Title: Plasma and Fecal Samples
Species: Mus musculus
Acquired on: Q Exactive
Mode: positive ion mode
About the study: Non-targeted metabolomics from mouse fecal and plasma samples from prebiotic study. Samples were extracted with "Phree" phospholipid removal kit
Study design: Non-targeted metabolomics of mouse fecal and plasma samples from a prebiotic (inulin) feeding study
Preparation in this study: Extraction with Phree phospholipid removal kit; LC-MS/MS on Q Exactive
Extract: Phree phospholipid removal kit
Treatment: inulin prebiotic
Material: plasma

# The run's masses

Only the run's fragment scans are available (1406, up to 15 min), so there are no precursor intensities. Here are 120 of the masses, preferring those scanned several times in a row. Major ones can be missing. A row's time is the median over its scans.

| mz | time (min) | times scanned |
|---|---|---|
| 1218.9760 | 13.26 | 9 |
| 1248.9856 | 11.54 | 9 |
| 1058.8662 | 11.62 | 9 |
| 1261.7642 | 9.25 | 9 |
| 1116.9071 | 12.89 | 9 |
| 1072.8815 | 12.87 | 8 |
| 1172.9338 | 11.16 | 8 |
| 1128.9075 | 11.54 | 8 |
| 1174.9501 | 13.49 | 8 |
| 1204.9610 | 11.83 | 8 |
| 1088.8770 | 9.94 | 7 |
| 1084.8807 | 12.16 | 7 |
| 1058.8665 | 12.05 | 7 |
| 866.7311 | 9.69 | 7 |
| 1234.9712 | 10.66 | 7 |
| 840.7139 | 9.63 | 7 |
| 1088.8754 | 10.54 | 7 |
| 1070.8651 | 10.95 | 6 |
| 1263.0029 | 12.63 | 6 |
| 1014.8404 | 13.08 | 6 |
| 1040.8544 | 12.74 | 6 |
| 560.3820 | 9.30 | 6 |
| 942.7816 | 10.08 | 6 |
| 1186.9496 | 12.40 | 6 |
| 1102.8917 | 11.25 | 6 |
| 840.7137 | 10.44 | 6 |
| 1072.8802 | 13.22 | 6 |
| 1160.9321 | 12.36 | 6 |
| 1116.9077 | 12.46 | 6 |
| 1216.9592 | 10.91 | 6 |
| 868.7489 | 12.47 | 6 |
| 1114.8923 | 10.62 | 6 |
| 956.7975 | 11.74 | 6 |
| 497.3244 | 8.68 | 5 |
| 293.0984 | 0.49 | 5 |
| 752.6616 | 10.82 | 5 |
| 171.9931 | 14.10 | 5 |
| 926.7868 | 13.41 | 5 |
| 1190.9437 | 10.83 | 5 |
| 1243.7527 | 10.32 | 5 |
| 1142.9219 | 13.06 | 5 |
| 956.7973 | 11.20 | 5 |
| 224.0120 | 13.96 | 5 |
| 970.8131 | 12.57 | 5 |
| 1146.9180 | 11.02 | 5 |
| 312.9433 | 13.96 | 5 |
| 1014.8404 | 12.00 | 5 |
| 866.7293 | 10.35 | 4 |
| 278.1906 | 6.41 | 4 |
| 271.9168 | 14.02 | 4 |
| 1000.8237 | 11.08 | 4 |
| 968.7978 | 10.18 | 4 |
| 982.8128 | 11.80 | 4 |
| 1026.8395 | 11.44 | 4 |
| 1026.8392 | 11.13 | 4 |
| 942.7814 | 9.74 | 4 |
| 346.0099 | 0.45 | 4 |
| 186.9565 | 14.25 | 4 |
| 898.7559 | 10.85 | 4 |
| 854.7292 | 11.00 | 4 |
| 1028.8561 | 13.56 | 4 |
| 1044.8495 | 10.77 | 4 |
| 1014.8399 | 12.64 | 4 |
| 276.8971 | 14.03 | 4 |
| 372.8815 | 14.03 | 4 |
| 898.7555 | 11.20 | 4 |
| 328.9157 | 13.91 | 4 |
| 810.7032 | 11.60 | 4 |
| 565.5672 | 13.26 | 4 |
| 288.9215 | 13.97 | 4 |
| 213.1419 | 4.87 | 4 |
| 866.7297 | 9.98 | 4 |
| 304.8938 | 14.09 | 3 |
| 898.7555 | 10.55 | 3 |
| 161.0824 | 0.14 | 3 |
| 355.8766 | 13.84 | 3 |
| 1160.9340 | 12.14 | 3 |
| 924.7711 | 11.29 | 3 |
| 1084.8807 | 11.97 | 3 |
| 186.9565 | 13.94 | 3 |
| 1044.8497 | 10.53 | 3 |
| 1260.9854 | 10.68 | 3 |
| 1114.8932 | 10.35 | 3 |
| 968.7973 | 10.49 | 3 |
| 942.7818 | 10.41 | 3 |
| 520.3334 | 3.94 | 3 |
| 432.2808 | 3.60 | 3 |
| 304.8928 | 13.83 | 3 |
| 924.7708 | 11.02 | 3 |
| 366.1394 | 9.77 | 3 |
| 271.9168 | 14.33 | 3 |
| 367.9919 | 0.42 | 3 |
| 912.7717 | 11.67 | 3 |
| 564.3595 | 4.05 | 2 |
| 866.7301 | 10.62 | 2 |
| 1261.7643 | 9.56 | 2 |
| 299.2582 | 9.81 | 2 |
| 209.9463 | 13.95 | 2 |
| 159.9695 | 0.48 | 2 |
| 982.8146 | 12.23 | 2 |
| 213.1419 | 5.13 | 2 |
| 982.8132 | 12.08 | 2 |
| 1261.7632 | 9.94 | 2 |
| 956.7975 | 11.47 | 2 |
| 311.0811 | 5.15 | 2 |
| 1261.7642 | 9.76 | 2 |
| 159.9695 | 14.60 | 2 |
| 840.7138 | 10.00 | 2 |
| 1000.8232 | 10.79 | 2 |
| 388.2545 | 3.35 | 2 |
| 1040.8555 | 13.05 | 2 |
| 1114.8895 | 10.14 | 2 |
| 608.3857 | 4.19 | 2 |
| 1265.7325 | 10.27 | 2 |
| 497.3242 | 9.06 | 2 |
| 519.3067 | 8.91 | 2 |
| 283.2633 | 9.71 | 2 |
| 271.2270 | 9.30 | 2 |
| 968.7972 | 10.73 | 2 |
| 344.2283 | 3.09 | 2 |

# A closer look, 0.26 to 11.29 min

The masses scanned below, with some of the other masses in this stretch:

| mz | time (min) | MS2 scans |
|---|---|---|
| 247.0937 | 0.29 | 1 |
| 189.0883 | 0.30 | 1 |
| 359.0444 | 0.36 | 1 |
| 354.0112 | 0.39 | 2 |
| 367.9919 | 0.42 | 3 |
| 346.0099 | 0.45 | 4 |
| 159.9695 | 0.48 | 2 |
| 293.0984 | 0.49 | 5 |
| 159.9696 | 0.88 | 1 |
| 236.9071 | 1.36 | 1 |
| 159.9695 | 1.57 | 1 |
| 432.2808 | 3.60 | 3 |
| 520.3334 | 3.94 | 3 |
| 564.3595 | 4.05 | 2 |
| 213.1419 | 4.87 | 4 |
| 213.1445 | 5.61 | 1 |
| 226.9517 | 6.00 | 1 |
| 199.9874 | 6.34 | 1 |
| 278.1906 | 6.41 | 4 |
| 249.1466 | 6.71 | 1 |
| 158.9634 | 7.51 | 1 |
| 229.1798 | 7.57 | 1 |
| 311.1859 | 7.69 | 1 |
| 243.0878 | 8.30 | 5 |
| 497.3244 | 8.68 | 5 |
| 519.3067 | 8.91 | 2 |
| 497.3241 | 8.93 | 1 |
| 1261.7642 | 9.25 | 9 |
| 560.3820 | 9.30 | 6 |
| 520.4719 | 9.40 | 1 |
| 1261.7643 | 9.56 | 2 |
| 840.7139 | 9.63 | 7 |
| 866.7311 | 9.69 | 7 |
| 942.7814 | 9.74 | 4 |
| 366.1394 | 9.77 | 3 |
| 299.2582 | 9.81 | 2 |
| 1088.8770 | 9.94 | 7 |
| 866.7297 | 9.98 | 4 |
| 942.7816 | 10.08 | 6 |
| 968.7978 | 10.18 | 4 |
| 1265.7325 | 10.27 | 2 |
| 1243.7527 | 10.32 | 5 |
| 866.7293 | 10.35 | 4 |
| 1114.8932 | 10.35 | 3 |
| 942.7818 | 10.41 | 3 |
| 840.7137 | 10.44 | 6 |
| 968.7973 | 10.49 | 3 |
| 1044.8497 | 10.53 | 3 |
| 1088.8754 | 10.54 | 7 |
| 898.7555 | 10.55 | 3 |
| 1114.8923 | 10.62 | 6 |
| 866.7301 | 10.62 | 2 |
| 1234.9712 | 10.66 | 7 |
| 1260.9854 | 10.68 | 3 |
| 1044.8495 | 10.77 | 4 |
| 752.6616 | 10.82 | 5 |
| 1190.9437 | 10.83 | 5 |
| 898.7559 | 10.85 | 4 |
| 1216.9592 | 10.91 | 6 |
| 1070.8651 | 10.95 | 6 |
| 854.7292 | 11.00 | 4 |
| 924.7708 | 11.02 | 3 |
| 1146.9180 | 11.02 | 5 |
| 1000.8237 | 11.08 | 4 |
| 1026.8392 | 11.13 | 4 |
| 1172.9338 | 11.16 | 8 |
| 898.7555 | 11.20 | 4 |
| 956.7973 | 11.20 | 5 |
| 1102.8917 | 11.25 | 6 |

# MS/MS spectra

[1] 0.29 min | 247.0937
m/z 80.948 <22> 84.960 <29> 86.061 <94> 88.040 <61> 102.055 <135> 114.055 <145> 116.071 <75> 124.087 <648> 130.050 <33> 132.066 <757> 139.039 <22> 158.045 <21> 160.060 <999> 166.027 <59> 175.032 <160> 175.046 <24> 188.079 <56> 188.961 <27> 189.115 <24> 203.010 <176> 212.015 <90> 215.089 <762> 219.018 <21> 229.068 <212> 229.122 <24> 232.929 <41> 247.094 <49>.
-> By mass alone: 160.060 C6H10NO4+, 132.066 C5H10NO3+, 124.087 C6H10N3+, 116.071 C5H10NO2+, 114.055 C5H8NO2+, 102.055 C4H8NO2+. No confident formula. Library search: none.

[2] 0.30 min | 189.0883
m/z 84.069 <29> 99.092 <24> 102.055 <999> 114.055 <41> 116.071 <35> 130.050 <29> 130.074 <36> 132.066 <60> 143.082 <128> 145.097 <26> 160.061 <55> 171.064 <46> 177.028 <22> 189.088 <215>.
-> Precursor loses CH2O2 to 143.082. By mass alone: 160.061 C6H10NO4+, 143.082 C6H11N2O2+, 132.066 C5H10NO3+, 102.055 C4H8NO2+. No confident formula. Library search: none.

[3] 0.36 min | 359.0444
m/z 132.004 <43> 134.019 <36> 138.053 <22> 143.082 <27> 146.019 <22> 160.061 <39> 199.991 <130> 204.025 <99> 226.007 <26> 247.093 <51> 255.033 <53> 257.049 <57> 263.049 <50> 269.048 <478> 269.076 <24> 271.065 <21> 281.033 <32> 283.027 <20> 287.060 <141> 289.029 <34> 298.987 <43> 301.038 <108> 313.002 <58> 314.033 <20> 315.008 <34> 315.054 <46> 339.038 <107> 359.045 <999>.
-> Precursor loses HF to 339.038, C2H6O to 313.002. By mass alone: 143.082 C6H11N2O2+. No confident formula. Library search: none.

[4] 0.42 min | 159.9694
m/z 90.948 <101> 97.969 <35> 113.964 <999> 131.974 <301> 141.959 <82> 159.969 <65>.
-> Reads as inorganic or metal-containing ion. Confidence 0.80.

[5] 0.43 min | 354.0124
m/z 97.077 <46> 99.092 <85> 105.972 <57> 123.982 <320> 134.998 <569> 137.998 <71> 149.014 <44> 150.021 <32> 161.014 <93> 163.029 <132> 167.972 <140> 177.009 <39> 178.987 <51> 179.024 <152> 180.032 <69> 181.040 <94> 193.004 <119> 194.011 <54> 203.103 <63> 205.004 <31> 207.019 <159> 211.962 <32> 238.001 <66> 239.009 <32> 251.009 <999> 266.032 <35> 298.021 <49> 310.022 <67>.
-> Probably not a sample metabolite as such: iron adduct ion, FeC9H16NO10+. Confidence 0.65.

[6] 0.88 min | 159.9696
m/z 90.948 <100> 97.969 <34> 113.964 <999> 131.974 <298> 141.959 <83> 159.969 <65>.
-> Reads as inorganic or metal-containing ion. Confidence 0.80.

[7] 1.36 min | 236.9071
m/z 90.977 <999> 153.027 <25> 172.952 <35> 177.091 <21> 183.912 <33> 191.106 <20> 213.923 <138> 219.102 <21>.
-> Reads as inorganic or metal-containing ion. Confidence 0.80.

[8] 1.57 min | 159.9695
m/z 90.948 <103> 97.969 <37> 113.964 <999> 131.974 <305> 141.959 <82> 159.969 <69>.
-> Reads as inorganic or metal-containing ion. Confidence 0.80.

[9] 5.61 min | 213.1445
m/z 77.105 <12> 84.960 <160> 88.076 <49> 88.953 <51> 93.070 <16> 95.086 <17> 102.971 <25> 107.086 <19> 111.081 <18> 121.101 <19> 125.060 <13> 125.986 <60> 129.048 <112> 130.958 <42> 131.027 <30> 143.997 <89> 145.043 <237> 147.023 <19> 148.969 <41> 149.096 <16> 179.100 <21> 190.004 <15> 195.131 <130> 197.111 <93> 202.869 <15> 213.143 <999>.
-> No confident formula. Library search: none.

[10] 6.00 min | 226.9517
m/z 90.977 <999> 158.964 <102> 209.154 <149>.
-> Reads as salt cluster ion. Confidence 0.65.

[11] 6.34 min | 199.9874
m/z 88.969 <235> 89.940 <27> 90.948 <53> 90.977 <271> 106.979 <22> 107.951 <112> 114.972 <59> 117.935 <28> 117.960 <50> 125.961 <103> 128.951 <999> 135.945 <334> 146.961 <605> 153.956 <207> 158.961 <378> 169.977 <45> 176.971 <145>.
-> Reads as inorganic or metal-containing ion. Confidence 0.80.

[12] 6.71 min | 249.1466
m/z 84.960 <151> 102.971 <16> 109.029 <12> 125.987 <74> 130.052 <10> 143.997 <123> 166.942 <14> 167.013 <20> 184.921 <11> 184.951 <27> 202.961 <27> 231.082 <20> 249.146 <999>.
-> Ion formula probably C13H22NaO3+. Another ion of the same compound would help confirm this.

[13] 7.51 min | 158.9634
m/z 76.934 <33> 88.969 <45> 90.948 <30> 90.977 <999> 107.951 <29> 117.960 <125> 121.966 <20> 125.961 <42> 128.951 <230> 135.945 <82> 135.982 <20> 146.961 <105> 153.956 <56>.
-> Reads as salt cluster ion. Confidence 0.80.

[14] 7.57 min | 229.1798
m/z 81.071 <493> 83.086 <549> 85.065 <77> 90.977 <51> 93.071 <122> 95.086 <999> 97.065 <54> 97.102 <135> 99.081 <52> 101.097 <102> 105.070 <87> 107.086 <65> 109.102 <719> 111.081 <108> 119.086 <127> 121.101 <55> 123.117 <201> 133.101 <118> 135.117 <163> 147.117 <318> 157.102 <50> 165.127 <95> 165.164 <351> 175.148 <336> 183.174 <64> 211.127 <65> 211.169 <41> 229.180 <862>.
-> Likely formula C13H24O3 ([M+H]+, ion C13H25O3+). Confidence 0.88.
Peak assignments:
  81.071 = C6H9+
  83.086 = C6H11+
  85.065 = C5H9O+
  93.071 = C7H9+
  95.086 = C7H11+
  97.065 = C6H9O+
  97.102 = C7H13+
  99.081 = C6H11O+
  101.097 = C6H13O+
  105.070 = C8H9+
  107.086 = C8H11+
  109.102 = C8H13+
  111.081 = C7H11O+
  119.086 = C9H11+
  121.101 = C9H13+
  123.117 = C9H15+
  133.101 = C10H13+
  135.117 = C10H15+
  147.117 = C11H15+
  165.127 = C11H17O+
  165.164 = C12H21+ loss of CH2O2 + H2O
  175.148 = C13H19+ loss of 3 H2O
  183.174 = C12H23O+ loss of CH2O2
  211.169 = C13H23O2+ loss of H2O
  229.180 = C13H25O3+ (precursor)
Candidates for C13H24O3 [M+H]+, with the chance of each:
  0.15 12-keto tridecanoic acid, CC(=O)CCCCCCCCCCC(=O)O
  0.85 not listed

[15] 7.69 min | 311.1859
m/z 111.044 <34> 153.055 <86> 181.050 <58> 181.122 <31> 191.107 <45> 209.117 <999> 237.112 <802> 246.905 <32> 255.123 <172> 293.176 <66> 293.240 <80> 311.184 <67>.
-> Likely formula C17H26O5 ([M+H]+, ion C17H27O5+). Confidence 0.83.
Peak assignments:
  153.055 = C8H9O3+
  181.050 = C9H9O4+
  191.107 = C12H15O2+
  209.117 = C12H17O3+
  237.112 = C13H17O4+ loss of C4H10O
  255.123 = C13H19O5+ loss of C4H8
  293.176 = C17H25O4+ loss of H2O
  311.184 = C17H27O5+ (precursor)

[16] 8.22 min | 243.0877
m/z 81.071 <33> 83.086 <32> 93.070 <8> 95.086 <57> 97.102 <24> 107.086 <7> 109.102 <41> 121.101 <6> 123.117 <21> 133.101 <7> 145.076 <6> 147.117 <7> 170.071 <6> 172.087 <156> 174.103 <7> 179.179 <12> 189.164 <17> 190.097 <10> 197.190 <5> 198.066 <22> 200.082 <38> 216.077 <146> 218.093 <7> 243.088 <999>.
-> [M+H]+ of C12H10N4O2; best candidate, uncertain: lumichrome, Cc1cc2nc3[nH]c(=O)[nH]c(=O)c3nc2cc1C. Confidence 0.63.
Peak assignments:
  172.087 = C10H10N3+ loss of C2HNO2
  198.066 = C11H8N3O+ loss of CH3NO
  200.082 = C11H10N3O+ loss of HNCO
  216.077 = C11H10N3O2+ loss of HCN
  243.088 = C12H11N4O2+ (precursor)
Candidates for C12H10N4O2 [M+H]+, with the chance of each:
  0.63 lumichrome, Cc1cc2nc3[nH]c(=O)[nH]c(=O)c3nc2cc1C
  0.12 8,9-dimethyl-1H-pyrimido[5,4-c]cinnoline-2,4-dione, Cc1cc2nnc3c(=O)[nH]c(=O)[nH]c3c2cc1C
  0.05 1,8-dimethylbenzo[g]pteridine-2,4-dione, Cc1ccc2nc3c(=O)[nH]c(=O)n(C)c3nc2c1
  0.20 not listed

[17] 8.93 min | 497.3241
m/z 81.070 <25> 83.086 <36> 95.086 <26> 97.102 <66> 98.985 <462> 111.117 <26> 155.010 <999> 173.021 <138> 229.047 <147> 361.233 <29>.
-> Lipid LPG O-18:1 (C24H49O8P, [M+H]+); chains and positions are not fixed. Confidence 0.94.
Peak assignments:
  97.102 = C7H13+
  98.985 = H4O4P+
  155.010 = C3H8O5P+
  173.021 = C3H10O6P+
  229.047 = C6H14O7P+

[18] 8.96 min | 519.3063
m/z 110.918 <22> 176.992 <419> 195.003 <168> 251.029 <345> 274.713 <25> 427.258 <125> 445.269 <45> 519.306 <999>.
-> Appears at about the same time as scan 17, and the two masses fit one molecule, C24H49O8P, as [M+H]+ there and [M+Na]+ here. So this ion is probably C24H49NaO8P+.
Peak assignments:
  176.992 = C3H7NaO5P+
  195.003 = C3H9NaO6P+
  251.029 = C6H13NaO7P+
  427.258 = C21H41NaO5P+ loss of C3H8O3
  445.269 = C21H43NaO6P+ loss of C3H6O2
  519.306 = C24H49NaO8P+ (precursor)

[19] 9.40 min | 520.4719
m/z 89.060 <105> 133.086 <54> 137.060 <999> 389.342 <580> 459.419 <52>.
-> Ranked ion formulas (unconfirmed): C33H62NO3+ 0.69. The first would be C33H61NO3 as [M+H]+. Assuming C33H62NO3+: fragment formulas: 459.419 C31H55O2+, 389.342 C26H45O2+, 137.060 C8H9O2+. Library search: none.

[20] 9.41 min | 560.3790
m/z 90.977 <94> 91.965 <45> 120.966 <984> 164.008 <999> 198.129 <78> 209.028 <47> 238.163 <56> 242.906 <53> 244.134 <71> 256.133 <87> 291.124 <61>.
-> Ion formula probably C29H54NO9+. Another ion of the same compound would help confirm this. Much of the strong signal is not assigned to this ion.

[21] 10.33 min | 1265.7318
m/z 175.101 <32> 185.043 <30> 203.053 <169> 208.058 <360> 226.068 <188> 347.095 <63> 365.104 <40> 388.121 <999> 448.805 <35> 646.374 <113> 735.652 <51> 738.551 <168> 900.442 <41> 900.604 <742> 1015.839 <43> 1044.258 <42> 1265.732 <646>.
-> [M+Na]+ of C60H110N2O24; a weak lead is iGb4Cer t18:0/16:1, CCCCCCC=CCCCCCCCC(=O)NC(COC1OC(CO)C(OC2OC(CO)C(O)C(OC3OC(CO)C(O)C(OC4OC(CO)C(O)C(O)C4NC(C)=O)C3O)C2O)C(O)C1O)C(O)C(O)CCCCCCCCCCCCCC or something close to it. Another ion of the same compound would help confirm this. Confidence 0.51.
Peak assignments:
  203.053 = C6H12NaO6+
  208.058 = C8H11NNaO4+
  226.068 = C8H13NNaO5+
  347.095 = C12H20NaO10+
  388.121 = C14H23NNaO10+
  1265.732 = C60H110N2NaO24+ (precursor)

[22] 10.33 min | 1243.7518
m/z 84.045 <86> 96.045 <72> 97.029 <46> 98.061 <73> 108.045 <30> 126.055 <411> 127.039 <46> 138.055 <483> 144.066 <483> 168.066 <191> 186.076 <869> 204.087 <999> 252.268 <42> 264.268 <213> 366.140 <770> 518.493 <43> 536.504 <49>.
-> Comes out with scan 21, and together they fit one molecule, C60H110N2O24, as [M+Na]+ there and [M+H]+ here. [M+H]+ of C60H110N2O24; a weak lead is iGb4Cer t18:0/16:1, CCCCCCC=CCCCCCCCC(=O)NC(COC1OC(CO)C(OC2OC(CO)C(O)C(OC3OC(CO)C(O)C(OC4OC(CO)C(O)C(O)C4NC(C)=O)C3O)C2O)C(O)C1O)C(O)C(O)CCCCCCCCCCCCCC or something close to it. Confidence 0.52.
Peak assignments:
  84.045 = C4H6NO+
  96.045 = C5H6NO+
  97.029 = C5H5O2+
  98.061 = C5H8NO+
  126.055 = C6H8NO2+
  127.039 = C6H7O3+
  138.055 = C7H8NO2+
  144.066 = C6H10NO3+
  168.066 = C8H10NO3+
  186.076 = C8H12NO4+
  204.087 = C8H14NO5+
  252.268 = C17H34N+
  264.268 = C18H34N+
  366.140 = C14H24NO10+
  518.493 = C34H64NO2+

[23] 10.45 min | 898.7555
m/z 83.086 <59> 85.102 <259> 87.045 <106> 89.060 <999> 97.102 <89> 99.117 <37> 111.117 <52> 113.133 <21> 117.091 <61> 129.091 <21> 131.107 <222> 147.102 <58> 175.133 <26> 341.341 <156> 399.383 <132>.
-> Ion formula probably C49H104NO12+. Confidence 0.62.
Peak assignments:
  83.086 = C6H11+
  85.102 = C6H13+
  87.045 = C4H7O2+
  97.102 = C7H13+
  111.117 = C8H15+
  117.091 = C6H13O2+
  131.107 = C7H15O2+
  147.102 = C7H15O3+
  341.341 = C22H45O2+
  399.383 = C25H51O3+

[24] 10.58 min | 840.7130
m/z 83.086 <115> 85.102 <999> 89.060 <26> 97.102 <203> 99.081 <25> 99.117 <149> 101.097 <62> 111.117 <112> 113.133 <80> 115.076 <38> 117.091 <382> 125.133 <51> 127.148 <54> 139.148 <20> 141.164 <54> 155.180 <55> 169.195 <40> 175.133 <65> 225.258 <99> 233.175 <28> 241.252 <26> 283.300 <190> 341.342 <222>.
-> Likely formula C46H94O11 ([M+NH4]+, ion C46H98NO11+). Confidence 0.89.
Peak assignments:
  83.086 = C6H11+
  85.102 = C6H13+
  97.102 = C7H13+
  99.117 = C7H15+
  101.097 = C6H13O+
  111.117 = C8H15+
  113.133 = C8H17+
  117.091 = C6H13O2+
  125.133 = C9H17+
  127.148 = C9H19+
  141.164 = C10H21+
  155.180 = C11H23+
  169.195 = C12H25+
  175.133 = C9H19O3+
  225.258 = C16H33+
  283.300 = C19H39O+
  341.342 = C22H45O2+
Candidates for C46H94O11 [M+NH4]+, with the chance of each:
  0.20 CCCCCCCCCCCCCCCCOCC(C)OCC(C)OCC(C)OCC(C)OCC(C)OCC(C)OCC(C)OCC(C)OCC(C)OCC(C)O (in silico)
  0.80 not listed

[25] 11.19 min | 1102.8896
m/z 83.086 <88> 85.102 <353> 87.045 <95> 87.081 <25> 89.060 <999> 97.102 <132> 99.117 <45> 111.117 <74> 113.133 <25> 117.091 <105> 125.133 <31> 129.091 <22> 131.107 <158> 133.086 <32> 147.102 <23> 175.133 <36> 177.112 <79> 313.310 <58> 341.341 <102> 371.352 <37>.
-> By mass alone: 131.107 C7H15O2+, 117.091 C6H13O2+, 111.117 C8H15+. No confident formula. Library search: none.

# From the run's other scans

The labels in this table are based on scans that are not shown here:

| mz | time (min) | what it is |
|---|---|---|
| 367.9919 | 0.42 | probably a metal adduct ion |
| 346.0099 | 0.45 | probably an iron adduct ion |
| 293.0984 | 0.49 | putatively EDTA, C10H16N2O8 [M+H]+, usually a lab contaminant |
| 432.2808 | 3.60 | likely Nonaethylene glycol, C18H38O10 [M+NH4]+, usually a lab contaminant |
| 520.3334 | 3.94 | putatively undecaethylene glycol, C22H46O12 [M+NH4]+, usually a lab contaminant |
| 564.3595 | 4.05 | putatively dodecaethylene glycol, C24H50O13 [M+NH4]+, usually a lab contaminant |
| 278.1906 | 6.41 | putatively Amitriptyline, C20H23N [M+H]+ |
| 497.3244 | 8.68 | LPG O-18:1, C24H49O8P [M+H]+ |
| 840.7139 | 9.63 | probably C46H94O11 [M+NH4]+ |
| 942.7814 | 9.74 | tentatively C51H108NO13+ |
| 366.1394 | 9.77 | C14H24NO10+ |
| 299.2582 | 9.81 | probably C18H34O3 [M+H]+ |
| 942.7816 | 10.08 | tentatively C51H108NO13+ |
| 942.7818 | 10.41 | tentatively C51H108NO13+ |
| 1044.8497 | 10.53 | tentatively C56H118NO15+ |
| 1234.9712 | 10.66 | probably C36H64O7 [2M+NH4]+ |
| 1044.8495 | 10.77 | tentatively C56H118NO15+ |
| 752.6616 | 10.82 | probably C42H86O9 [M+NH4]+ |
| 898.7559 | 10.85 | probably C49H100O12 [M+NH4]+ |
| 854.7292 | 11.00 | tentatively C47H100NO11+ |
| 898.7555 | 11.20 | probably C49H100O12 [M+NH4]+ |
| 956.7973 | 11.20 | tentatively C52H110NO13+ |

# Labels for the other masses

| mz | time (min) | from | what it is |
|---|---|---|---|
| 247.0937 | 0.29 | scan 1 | unknown |
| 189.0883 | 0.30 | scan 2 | unknown |
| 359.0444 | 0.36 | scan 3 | unknown |
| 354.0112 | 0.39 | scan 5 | probably an iron adduct ion |
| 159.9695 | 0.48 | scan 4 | probably an inorganic or metal-containing ion |
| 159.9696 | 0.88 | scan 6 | probably an inorganic or metal-containing ion |
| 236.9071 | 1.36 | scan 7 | probably an inorganic or metal-containing ion |
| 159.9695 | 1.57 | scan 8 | probably an inorganic or metal-containing ion |
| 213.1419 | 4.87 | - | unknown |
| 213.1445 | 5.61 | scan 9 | unknown |
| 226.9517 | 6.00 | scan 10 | probably a salt cluster ion |
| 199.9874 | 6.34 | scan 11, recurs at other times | probably an inorganic or metal-containing ion (perhaps background, or a peak's tail) |
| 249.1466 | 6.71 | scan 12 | tentatively C13H22NaO3+ |
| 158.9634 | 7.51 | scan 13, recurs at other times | probably a salt cluster ion (perhaps background, or a peak's tail) |
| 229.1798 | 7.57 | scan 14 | probably C13H24O3 [M+H]+ |
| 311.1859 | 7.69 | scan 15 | probably C17H26O5 [M+H]+ |
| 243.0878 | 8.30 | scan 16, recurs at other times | tentatively lumichrome, C12H10N4O2 [M+H]+ (perhaps background, or a peak's tail) |
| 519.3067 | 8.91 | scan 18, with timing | probably [M+Na]+ of the molecule that gives 497.3241 (LPG O-18:1) |
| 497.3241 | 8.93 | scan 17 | LPG O-18:1, C24H49O8P [M+H]+ |
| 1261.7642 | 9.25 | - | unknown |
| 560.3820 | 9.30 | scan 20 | tentatively C29H54NO9+ (the spectrum may be mixed) |
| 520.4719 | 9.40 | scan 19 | unknown |
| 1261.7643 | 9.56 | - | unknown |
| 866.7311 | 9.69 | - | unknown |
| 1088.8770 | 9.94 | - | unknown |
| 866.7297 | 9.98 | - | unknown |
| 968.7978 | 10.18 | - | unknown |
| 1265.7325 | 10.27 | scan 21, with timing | probably [M+Na]+ of the molecule that gives 1243.7527 (tentatively iGb4Cer t18:0/16:1 or an isomer) |
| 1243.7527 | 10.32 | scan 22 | tentatively iGb4Cer t18:0/16:1 or an isomer, C60H110N2O24 [M+H]+ |
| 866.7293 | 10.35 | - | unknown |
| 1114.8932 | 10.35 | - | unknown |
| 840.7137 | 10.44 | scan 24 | probably C46H94O11 [M+NH4]+ |
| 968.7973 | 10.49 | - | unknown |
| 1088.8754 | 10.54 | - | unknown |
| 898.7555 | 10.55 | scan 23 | tentatively C49H104NO12+ |
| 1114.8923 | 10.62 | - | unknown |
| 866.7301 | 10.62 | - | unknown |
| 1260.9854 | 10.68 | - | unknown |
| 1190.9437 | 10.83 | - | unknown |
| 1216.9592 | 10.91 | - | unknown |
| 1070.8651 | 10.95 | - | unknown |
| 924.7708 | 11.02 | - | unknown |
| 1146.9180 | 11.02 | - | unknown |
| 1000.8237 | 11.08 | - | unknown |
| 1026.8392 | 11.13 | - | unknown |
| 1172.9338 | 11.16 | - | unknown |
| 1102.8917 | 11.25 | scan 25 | unknown |

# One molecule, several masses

- At 8.93 min, 2 masses probably come from one molecule, LPG O-18:1 (C24H49O8P): 497.3241 [M+H]+ and 519.3067 [M+Na]+.
- At 10.32 min, 2 masses probably come from one molecule, tentatively iGb4Cer t18:0/16:1 or an isomer (C60H110N2O24): 1243.7527 [M+H]+ and 1265.7325 [M+Na]+.